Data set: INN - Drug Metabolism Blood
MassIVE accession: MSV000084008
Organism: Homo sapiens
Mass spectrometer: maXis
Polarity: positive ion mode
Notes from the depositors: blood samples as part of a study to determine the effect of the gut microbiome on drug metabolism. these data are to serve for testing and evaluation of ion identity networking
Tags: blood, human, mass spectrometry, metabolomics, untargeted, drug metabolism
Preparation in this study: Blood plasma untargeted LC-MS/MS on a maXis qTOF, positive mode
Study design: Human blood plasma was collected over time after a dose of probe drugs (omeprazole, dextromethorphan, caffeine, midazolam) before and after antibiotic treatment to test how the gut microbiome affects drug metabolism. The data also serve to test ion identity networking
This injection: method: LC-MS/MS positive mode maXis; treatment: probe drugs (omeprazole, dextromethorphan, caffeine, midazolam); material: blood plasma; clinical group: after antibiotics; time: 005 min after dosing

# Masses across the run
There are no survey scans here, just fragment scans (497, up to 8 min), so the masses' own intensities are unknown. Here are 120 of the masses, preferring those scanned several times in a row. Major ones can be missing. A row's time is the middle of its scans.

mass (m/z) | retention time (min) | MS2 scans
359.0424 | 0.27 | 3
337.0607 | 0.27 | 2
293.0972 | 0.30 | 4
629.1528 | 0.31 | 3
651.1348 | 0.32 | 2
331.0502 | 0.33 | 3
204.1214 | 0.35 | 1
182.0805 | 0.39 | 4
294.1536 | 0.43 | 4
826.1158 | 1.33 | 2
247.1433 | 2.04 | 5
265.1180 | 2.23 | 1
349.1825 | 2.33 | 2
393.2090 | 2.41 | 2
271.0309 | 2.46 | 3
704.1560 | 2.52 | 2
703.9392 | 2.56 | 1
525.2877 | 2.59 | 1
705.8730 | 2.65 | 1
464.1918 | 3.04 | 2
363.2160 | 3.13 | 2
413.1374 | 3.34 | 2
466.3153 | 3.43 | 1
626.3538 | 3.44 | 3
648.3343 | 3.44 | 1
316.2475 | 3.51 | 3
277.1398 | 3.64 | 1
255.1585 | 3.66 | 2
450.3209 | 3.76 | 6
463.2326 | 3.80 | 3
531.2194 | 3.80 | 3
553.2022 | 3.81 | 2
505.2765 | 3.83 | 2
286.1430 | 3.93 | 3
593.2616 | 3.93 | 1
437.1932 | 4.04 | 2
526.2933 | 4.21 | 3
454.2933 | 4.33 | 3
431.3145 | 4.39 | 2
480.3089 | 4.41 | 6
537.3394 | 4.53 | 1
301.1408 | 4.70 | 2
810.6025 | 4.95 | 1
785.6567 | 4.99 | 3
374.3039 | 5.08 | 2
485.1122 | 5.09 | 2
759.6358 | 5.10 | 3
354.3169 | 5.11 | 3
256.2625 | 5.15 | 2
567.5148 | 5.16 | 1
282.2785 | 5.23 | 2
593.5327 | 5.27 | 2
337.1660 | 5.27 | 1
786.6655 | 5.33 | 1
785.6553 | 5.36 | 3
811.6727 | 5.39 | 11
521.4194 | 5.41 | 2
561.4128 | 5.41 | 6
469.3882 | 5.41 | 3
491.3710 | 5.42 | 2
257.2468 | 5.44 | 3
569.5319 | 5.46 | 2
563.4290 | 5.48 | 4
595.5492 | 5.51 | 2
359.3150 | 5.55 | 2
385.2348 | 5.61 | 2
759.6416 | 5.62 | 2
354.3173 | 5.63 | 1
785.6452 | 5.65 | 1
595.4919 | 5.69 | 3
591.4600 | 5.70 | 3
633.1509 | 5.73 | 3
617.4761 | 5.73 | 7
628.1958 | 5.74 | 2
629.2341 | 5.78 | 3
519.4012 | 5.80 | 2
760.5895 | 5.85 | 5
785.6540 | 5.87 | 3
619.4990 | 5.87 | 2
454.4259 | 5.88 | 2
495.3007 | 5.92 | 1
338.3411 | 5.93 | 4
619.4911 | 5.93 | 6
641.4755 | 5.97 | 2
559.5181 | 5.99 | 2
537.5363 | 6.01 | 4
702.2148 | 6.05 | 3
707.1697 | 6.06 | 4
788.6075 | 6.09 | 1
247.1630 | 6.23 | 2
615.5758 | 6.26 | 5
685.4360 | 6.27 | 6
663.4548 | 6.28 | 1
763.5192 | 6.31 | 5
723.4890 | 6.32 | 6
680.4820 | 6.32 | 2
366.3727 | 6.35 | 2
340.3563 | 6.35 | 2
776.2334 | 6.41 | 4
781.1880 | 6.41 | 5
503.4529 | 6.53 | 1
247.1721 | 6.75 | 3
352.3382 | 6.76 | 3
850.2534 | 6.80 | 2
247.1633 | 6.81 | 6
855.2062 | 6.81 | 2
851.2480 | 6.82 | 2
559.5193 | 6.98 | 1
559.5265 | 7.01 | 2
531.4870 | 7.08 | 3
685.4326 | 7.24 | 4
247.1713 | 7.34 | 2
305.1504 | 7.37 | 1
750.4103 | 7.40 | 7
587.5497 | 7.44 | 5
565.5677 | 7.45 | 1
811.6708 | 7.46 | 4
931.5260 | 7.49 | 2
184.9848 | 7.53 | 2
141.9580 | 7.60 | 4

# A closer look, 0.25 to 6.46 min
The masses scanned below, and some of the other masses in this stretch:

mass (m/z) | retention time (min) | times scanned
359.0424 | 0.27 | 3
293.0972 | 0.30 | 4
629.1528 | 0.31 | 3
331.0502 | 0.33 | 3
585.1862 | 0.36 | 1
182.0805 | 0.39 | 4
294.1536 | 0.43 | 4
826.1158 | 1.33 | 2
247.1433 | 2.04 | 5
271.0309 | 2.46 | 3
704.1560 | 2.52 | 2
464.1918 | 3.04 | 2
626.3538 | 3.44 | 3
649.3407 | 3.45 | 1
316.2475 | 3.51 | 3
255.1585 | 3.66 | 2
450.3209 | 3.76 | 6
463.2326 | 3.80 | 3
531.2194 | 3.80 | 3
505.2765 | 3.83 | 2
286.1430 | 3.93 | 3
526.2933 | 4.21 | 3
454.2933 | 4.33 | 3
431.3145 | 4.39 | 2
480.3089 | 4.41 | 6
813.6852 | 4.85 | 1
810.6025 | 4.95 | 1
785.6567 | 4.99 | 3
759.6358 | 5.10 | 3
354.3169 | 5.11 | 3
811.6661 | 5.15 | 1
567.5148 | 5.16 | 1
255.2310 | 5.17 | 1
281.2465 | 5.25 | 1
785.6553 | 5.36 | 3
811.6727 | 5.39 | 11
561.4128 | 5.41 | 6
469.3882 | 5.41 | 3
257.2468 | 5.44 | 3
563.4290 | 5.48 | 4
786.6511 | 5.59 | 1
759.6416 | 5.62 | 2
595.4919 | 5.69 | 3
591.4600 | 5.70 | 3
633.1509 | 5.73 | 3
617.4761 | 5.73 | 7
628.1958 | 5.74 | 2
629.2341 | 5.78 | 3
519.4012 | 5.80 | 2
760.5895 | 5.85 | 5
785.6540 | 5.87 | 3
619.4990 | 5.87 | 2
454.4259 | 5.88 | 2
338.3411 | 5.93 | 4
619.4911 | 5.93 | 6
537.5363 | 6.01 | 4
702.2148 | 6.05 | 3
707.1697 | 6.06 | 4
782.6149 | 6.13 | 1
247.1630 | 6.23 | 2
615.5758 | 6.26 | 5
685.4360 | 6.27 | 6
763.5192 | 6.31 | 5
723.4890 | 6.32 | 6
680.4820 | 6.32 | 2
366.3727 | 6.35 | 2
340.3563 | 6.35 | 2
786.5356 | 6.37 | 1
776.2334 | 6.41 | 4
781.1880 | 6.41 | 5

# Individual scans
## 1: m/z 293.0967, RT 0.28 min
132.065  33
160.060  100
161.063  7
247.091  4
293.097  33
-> Level 2: EDTA | C10H16N2O8 | [M+H]+ | O=C(O)CN(CCN(CC(=O)O)CC(=O)O)CC(=O)O.
Peaks:
  132.065 C5H10NO3+
  160.060 C6H10NO4+ (*CCN(CC(=O)O)CC(=O)O)
  247.091 C9H15N2O6+ (loss of CH2O2)
  293.097 precursor

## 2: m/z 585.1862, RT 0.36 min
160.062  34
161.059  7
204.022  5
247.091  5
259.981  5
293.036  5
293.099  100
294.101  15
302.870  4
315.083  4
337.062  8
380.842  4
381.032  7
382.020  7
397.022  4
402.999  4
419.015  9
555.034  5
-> Appears at about the same time as scan 1, and together they fit one molecule, C10H16N2O8, as [M+H]+ there and [2M+H]+ here. So this ion is probably C20H33N4O16+.
Peaks:
  160.062 C6H10NO4+
  381.032 C12H13O14+
  382.020 C6H12N3O16+
  397.022 C12H13O15+
  419.015 C8H11N4O16+

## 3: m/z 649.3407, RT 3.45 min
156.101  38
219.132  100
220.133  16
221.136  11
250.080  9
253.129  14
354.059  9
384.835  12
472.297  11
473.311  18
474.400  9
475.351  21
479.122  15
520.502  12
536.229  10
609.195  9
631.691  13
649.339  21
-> Best ion formula, uncertain: C32H51NNaO11+. The selected precursor is its M+1 isotope peak.

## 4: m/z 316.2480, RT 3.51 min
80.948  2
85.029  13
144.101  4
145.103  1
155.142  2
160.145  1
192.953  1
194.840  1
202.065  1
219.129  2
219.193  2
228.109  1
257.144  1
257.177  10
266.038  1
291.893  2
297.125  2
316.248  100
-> Fragments are those of a acylcarnitine. Mass fits CAR 10:0, C17H33NO4, as [M+H]+. The spectrum gives chain length, not branching or attachment site.
Peaks:
  85.029 C4H5O2+
  144.101 C7H14NO2+
  155.142 C10H19O+
  219.193 C12H27O3+ (loss of C5H7NO)
  257.177 C14H25O4+ (loss of C3H9N)
  316.248 precursor

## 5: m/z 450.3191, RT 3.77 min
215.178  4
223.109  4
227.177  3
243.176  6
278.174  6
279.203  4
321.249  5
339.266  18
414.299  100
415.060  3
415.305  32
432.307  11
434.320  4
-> [M+H]+ of C26H43NO5: Glycoursodeoxycholic acid, CC(CCC(=O)NCC(=O)O)C1CCC2C3C(O)CC4CC(O)CCC4(C)C3CCC12C, or an isomer much like it. (p = 0.94). Likely class: Steroids and steroid derivatives.
Peaks:
  215.178 C16H23+
  243.176 C17H23O+
  278.174 C16H24NO3+
  339.266 C24H35O+
  414.299 C26H40NO3+ (loss of 2 H2O)
  432.307 C26H42NO4+ (loss of H2O)

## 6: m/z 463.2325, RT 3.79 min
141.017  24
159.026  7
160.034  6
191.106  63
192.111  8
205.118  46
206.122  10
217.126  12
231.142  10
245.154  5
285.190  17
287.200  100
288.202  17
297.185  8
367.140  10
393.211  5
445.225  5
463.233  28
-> Ion formula C25H35O8+; adduct and structure open. (p = 0.97).
Peaks:
  141.017 C6H5O4+
  191.106 C12H15O2+
  245.154 C16H21O2+
  287.200 C19H27O2+
  297.185 C20H25O2+
  367.140 C18H23O8+ (loss of C7H12)
  445.225 C25H33O7+ (loss of H2O)
  463.233 precursor

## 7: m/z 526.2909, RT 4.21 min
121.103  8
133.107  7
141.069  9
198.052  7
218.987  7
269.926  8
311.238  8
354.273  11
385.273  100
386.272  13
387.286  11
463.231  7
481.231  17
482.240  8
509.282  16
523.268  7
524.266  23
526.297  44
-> Lipid: LPE 22:6 (C27H44NO7P, [M+H]+).
Peaks:
  121.103 C9H13+
  198.052 C5H13NO5P+
  311.238 C22H31O+
  385.273 C25H37O3+
  386.272 C24H36NO3+
  481.231 C25H38O7P+ (loss of C2H7N)
  526.297 precursor

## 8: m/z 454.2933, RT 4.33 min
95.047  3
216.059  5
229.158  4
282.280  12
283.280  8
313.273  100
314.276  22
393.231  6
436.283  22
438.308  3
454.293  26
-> [M+H]+ of LPE 16:0, C21H44NO7P (rule-based lipid annotation). The spectrum gives chain length, not branching or attachment site.
Peaks:
  282.280 C18H36NO+
  313.273 C19H37O3+
  436.283 C21H43NO6P+ (loss of H2O)
  454.293 precursor

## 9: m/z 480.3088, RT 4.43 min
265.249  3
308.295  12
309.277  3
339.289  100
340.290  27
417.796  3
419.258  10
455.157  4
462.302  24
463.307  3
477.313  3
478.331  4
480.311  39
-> LPE 18:1, C23H46NO7P, [M+H]+; lysophosphatidylethanolamine by its class-specific fragments.
Peaks:
  308.295 C20H38NO+
  339.289 C21H39O3+
  419.258 C21H40O6P+ (loss of C2H7NO)
  462.302 C23H45NO6P+ (loss of H2O)
  480.311 precursor

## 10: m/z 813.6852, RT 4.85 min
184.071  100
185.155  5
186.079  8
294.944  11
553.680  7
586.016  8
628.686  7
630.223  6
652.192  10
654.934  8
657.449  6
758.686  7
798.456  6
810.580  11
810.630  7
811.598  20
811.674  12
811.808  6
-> Level 3: SM 42:2;O2 | C47H93N2O6P | [M+H]+. Only the total of carbons and double bonds is known.
Peaks:
  185.155 C11H21O2+
  758.686 C45H93NO5P+ (loss of C2HNO)

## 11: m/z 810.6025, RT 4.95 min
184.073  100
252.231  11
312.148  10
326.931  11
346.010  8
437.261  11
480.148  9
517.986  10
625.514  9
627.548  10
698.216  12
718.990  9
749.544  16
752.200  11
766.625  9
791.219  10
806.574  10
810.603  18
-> Level 3: PC 38:4 | C46H84NO8P | [M+H]+.
Peaks:
  184.073 C5H15NO4P+
  252.231 C16H30NO+
  749.544 C44H78O7P+ (loss of C2H7NO)
  810.603 precursor

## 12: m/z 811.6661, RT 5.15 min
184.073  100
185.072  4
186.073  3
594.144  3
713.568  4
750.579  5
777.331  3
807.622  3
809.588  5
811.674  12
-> SM 42:3;O2, C47H91N2O6P, [M+H]+; sphingomyelin by its class-specific fragments.
Peaks:
  184.073 C5H15NO4P+
  713.568 C44H78N2O3P+
  811.674 precursor

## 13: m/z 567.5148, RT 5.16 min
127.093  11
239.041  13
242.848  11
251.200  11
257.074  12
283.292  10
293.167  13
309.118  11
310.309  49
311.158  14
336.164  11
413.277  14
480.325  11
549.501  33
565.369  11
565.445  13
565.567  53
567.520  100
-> Neutral losses: H2O to 549.501.

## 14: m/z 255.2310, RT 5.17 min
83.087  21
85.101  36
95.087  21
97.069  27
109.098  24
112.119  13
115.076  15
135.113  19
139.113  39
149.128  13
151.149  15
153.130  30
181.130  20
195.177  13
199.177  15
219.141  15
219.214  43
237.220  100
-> Likely formula C16H30O2 ([M+H]+, ion C16H31O2+). (p = 0.90). Likely class: Fatty Acyls.
Peaks:
  83.087 C6H11+
  85.101 C6H13+
  95.087 C7H11+
  115.076 C6H11O2+
  139.113 C9H15O+
  151.149 C11H19+
  237.220 C16H29O+ (loss of H2O)

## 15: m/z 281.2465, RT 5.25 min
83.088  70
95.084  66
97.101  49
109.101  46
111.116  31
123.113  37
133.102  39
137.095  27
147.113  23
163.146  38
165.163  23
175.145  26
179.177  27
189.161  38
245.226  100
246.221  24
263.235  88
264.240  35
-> Ion formula C18H33O2+; adduct and structure open. (p = 1.00). Likely class: Fatty Acyls.
Peaks:
  95.084 C7H11+
  97.101 C7H13+
  109.101 C8H13+
  111.116 C8H15+
  133.102 C10H13+
  137.095 C9H13O+
  163.146 C12H19+
  165.163 C12H21+
  179.177 C13H23+
  245.226 C18H29+ (loss of 2 H2O)
  263.235 C18H31O+ (loss of H2O)

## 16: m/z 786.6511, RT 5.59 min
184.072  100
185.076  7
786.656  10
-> A weak lead: SM 40:2;O2, C45H89N2O6P, [M+H]+. The selected precursor is its M+1 isotope peak. (p = 0.51)

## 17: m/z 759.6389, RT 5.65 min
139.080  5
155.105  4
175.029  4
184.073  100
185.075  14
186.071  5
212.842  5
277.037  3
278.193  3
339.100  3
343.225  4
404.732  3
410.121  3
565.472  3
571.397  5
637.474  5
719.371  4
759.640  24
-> Lipid: SM 38:1;O2 (C43H87N2O6P, [M+H]+).
Peaks:
  184.073 C5H15NO4P+
  759.640 precursor

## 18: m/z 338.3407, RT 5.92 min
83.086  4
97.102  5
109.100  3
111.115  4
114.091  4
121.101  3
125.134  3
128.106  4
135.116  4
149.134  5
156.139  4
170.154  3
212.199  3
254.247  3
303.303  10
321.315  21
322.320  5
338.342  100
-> [M+H]+ of FA 22:1 amide, C22H43NO; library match, given at the level the spectrum supports. The chain is known only by its carbons and double bonds.
Peaks:
  83.086 C6H11+
  97.102 C7H13+
  109.100 C8H13+
  111.115 C8H15+
  114.091 C6H12NO+
  121.101 C9H13+
  125.134 C9H17+
  128.106 C7H14NO+
  135.116 C10H15+
  149.134 C11H17+
  156.139 C9H18NO+
  170.154 C10H20NO+
  212.199 C13H26NO+
  254.247 C16H32NO+ (loss of C6H12)
  303.303 C22H39+ (loss of H2O + NH3)
  321.315 C22H41O+ (loss of NH3)
  338.342 precursor

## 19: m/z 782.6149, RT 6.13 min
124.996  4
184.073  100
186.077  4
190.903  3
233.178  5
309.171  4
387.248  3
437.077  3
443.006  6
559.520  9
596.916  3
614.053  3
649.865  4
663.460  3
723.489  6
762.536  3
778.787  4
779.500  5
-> Likely formula C45H84NO7P ([M+H]+, ion C45H85NO7P+). A better scan would help confirm this. (p = 0.76).
Peaks:
  184.073 C5H15NO4P+
  559.520 C34H72O3P+

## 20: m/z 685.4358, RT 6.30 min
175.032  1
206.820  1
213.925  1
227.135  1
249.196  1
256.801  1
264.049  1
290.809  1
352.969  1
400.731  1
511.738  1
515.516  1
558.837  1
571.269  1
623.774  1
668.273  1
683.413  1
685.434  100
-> Ion formula C42H63NaO4P+; adduct and structure open. This ion alone may not settle the call.

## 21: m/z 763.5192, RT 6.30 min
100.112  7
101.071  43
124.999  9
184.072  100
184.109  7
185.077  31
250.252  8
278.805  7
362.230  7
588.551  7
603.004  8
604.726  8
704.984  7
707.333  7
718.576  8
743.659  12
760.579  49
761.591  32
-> Small ions: 101.071 C4H9N2O+, 100.112 C6H14N+.

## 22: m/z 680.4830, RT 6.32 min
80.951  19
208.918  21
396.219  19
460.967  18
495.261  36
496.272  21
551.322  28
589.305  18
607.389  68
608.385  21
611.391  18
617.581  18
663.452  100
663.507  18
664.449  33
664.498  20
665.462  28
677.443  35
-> Best ion formula, uncertain: C42H67NO4P+. Much of the strong signal is not assigned to this ion.

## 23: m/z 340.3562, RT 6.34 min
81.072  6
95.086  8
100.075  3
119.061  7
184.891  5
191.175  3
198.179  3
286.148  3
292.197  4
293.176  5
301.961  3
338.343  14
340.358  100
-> Best ion formula, uncertain: C22H46NO+. A better scan would help confirm this.

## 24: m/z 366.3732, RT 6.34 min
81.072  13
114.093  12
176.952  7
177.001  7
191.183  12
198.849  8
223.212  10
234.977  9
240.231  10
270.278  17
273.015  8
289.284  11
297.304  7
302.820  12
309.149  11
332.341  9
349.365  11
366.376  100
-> Best ion formula, uncertain: C24H48NO+. A better scan would help confirm this.

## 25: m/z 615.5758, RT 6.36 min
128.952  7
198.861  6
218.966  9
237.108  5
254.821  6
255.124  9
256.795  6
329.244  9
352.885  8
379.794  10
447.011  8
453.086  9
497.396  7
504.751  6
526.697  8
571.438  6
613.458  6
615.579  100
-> Best ion formula, uncertain: C38H76N2NaO2+. This ion alone may not settle the call.

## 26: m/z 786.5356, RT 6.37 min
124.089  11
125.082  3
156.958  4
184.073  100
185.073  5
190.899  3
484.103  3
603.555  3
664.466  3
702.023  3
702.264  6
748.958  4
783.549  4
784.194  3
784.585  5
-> A weak lead: PC 34:4;O2, C42H76NO10P, [M+H]+. A better scan would help confirm this. (p = 0.62).
Peaks:
  184.073 C5H15NO4P+

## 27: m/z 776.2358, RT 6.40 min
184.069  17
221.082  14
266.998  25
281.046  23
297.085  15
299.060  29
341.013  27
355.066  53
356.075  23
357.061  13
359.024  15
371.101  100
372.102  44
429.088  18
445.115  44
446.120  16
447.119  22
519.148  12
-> Likely siloxane background ion. A better scan would help confirm this. (p = 0.93)

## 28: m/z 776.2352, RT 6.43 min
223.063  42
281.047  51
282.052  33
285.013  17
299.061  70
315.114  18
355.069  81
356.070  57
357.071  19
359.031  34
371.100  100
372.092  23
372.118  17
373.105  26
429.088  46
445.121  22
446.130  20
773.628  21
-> Likely siloxane background ion. A better scan would help confirm this. (p = 0.93)

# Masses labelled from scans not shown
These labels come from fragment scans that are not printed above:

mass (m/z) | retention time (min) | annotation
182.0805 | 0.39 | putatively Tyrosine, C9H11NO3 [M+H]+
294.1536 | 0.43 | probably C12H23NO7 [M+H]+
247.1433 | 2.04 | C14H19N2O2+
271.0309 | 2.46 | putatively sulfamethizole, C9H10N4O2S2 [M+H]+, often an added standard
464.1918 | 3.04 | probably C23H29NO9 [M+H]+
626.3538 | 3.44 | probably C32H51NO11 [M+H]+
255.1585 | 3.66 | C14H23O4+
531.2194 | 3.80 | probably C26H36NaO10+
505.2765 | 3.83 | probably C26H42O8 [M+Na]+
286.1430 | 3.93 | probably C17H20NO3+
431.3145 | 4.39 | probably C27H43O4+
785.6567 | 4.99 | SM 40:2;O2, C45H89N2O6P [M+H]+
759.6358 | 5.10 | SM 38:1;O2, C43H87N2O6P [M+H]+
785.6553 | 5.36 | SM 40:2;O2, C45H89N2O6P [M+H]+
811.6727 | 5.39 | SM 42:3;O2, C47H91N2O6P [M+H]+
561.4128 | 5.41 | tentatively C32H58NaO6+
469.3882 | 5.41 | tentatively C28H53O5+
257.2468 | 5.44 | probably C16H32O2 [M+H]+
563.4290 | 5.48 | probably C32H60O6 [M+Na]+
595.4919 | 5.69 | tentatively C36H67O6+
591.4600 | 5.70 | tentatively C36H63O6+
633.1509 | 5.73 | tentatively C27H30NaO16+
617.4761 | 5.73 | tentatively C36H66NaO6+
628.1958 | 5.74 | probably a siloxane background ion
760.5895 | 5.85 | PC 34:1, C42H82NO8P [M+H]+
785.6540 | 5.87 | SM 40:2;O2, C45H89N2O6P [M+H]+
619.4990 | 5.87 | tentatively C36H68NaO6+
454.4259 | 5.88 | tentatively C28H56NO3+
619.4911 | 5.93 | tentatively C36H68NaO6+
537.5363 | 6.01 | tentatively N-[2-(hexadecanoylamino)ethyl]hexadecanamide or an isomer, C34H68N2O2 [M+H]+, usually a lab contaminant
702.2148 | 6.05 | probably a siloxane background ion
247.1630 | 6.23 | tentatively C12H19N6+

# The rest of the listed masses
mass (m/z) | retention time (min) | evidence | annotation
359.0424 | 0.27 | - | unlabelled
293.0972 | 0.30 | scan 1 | putatively EDTA, C10H16N2O8 [M+H]+, usually a lab contaminant
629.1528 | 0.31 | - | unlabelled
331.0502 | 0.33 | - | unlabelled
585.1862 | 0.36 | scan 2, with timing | probably [2M+H]+ of the molecule that gives 293.0972 (putatively EDTA), usually a lab contaminant
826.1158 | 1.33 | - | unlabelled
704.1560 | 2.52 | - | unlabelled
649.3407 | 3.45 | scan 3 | perhaps an isotope peak of C32H51NNaO11+
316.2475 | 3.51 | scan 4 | CAR 10:0, C17H33NO4 [M+H]+
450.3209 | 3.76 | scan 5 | Glycoursodeoxycholic acid or an isomer, C26H43NO5 [M+H]+
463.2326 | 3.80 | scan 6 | C25H35O8+
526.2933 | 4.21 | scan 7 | LPE 22:6, C27H44NO7P [M+H]+
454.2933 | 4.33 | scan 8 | LPE 16:0, C21H44NO7P [M+H]+
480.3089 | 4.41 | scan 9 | LPE 18:1, C23H46NO7P [M+H]+
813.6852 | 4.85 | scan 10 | SM 42:2;O2, C47H93N2O6P [M+H]+
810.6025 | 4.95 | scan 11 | PC 38:4, C46H84NO8P [M+H]+
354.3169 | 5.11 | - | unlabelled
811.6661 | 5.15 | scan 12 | SM 42:3;O2, C47H91N2O6P [M+H]+
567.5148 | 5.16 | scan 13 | unlabelled
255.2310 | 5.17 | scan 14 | probably C16H30O2 [M+H]+
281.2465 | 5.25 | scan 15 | C18H33O2+
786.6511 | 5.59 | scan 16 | perhaps an isotope peak of C45H90N2O6P+
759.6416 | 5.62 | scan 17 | SM 38:1;O2, C43H87N2O6P [M+H]+
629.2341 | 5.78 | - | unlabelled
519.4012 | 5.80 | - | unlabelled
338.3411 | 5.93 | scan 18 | putatively FA 22:1 amide, C22H43NO [M+H]+, usually a lab contaminant
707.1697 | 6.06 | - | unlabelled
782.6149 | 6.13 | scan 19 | probably C45H84NO7P [M+H]+
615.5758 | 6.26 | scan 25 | tentatively C38H76N2NaO2+
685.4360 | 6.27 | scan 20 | probably C42H63NaO4P+
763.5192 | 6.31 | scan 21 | unlabelled
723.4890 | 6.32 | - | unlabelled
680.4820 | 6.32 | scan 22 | tentatively C42H67NO4P+ (the spectrum may be mixed)
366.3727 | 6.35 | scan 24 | tentatively C24H48NO+
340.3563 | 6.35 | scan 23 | tentatively C22H46NO+
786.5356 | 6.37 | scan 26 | tentatively PC 34:4;O2, C42H76NO10P [M+H]+
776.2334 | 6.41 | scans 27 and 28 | probably a siloxane background ion
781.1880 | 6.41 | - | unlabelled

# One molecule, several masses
- At 0.30 min, 2 masses probably come from one molecule, putatively EDTA (C10H16N2O8), usually a lab contaminant: 293.0972 [M+H]+ and 585.1862 [2M+H]+.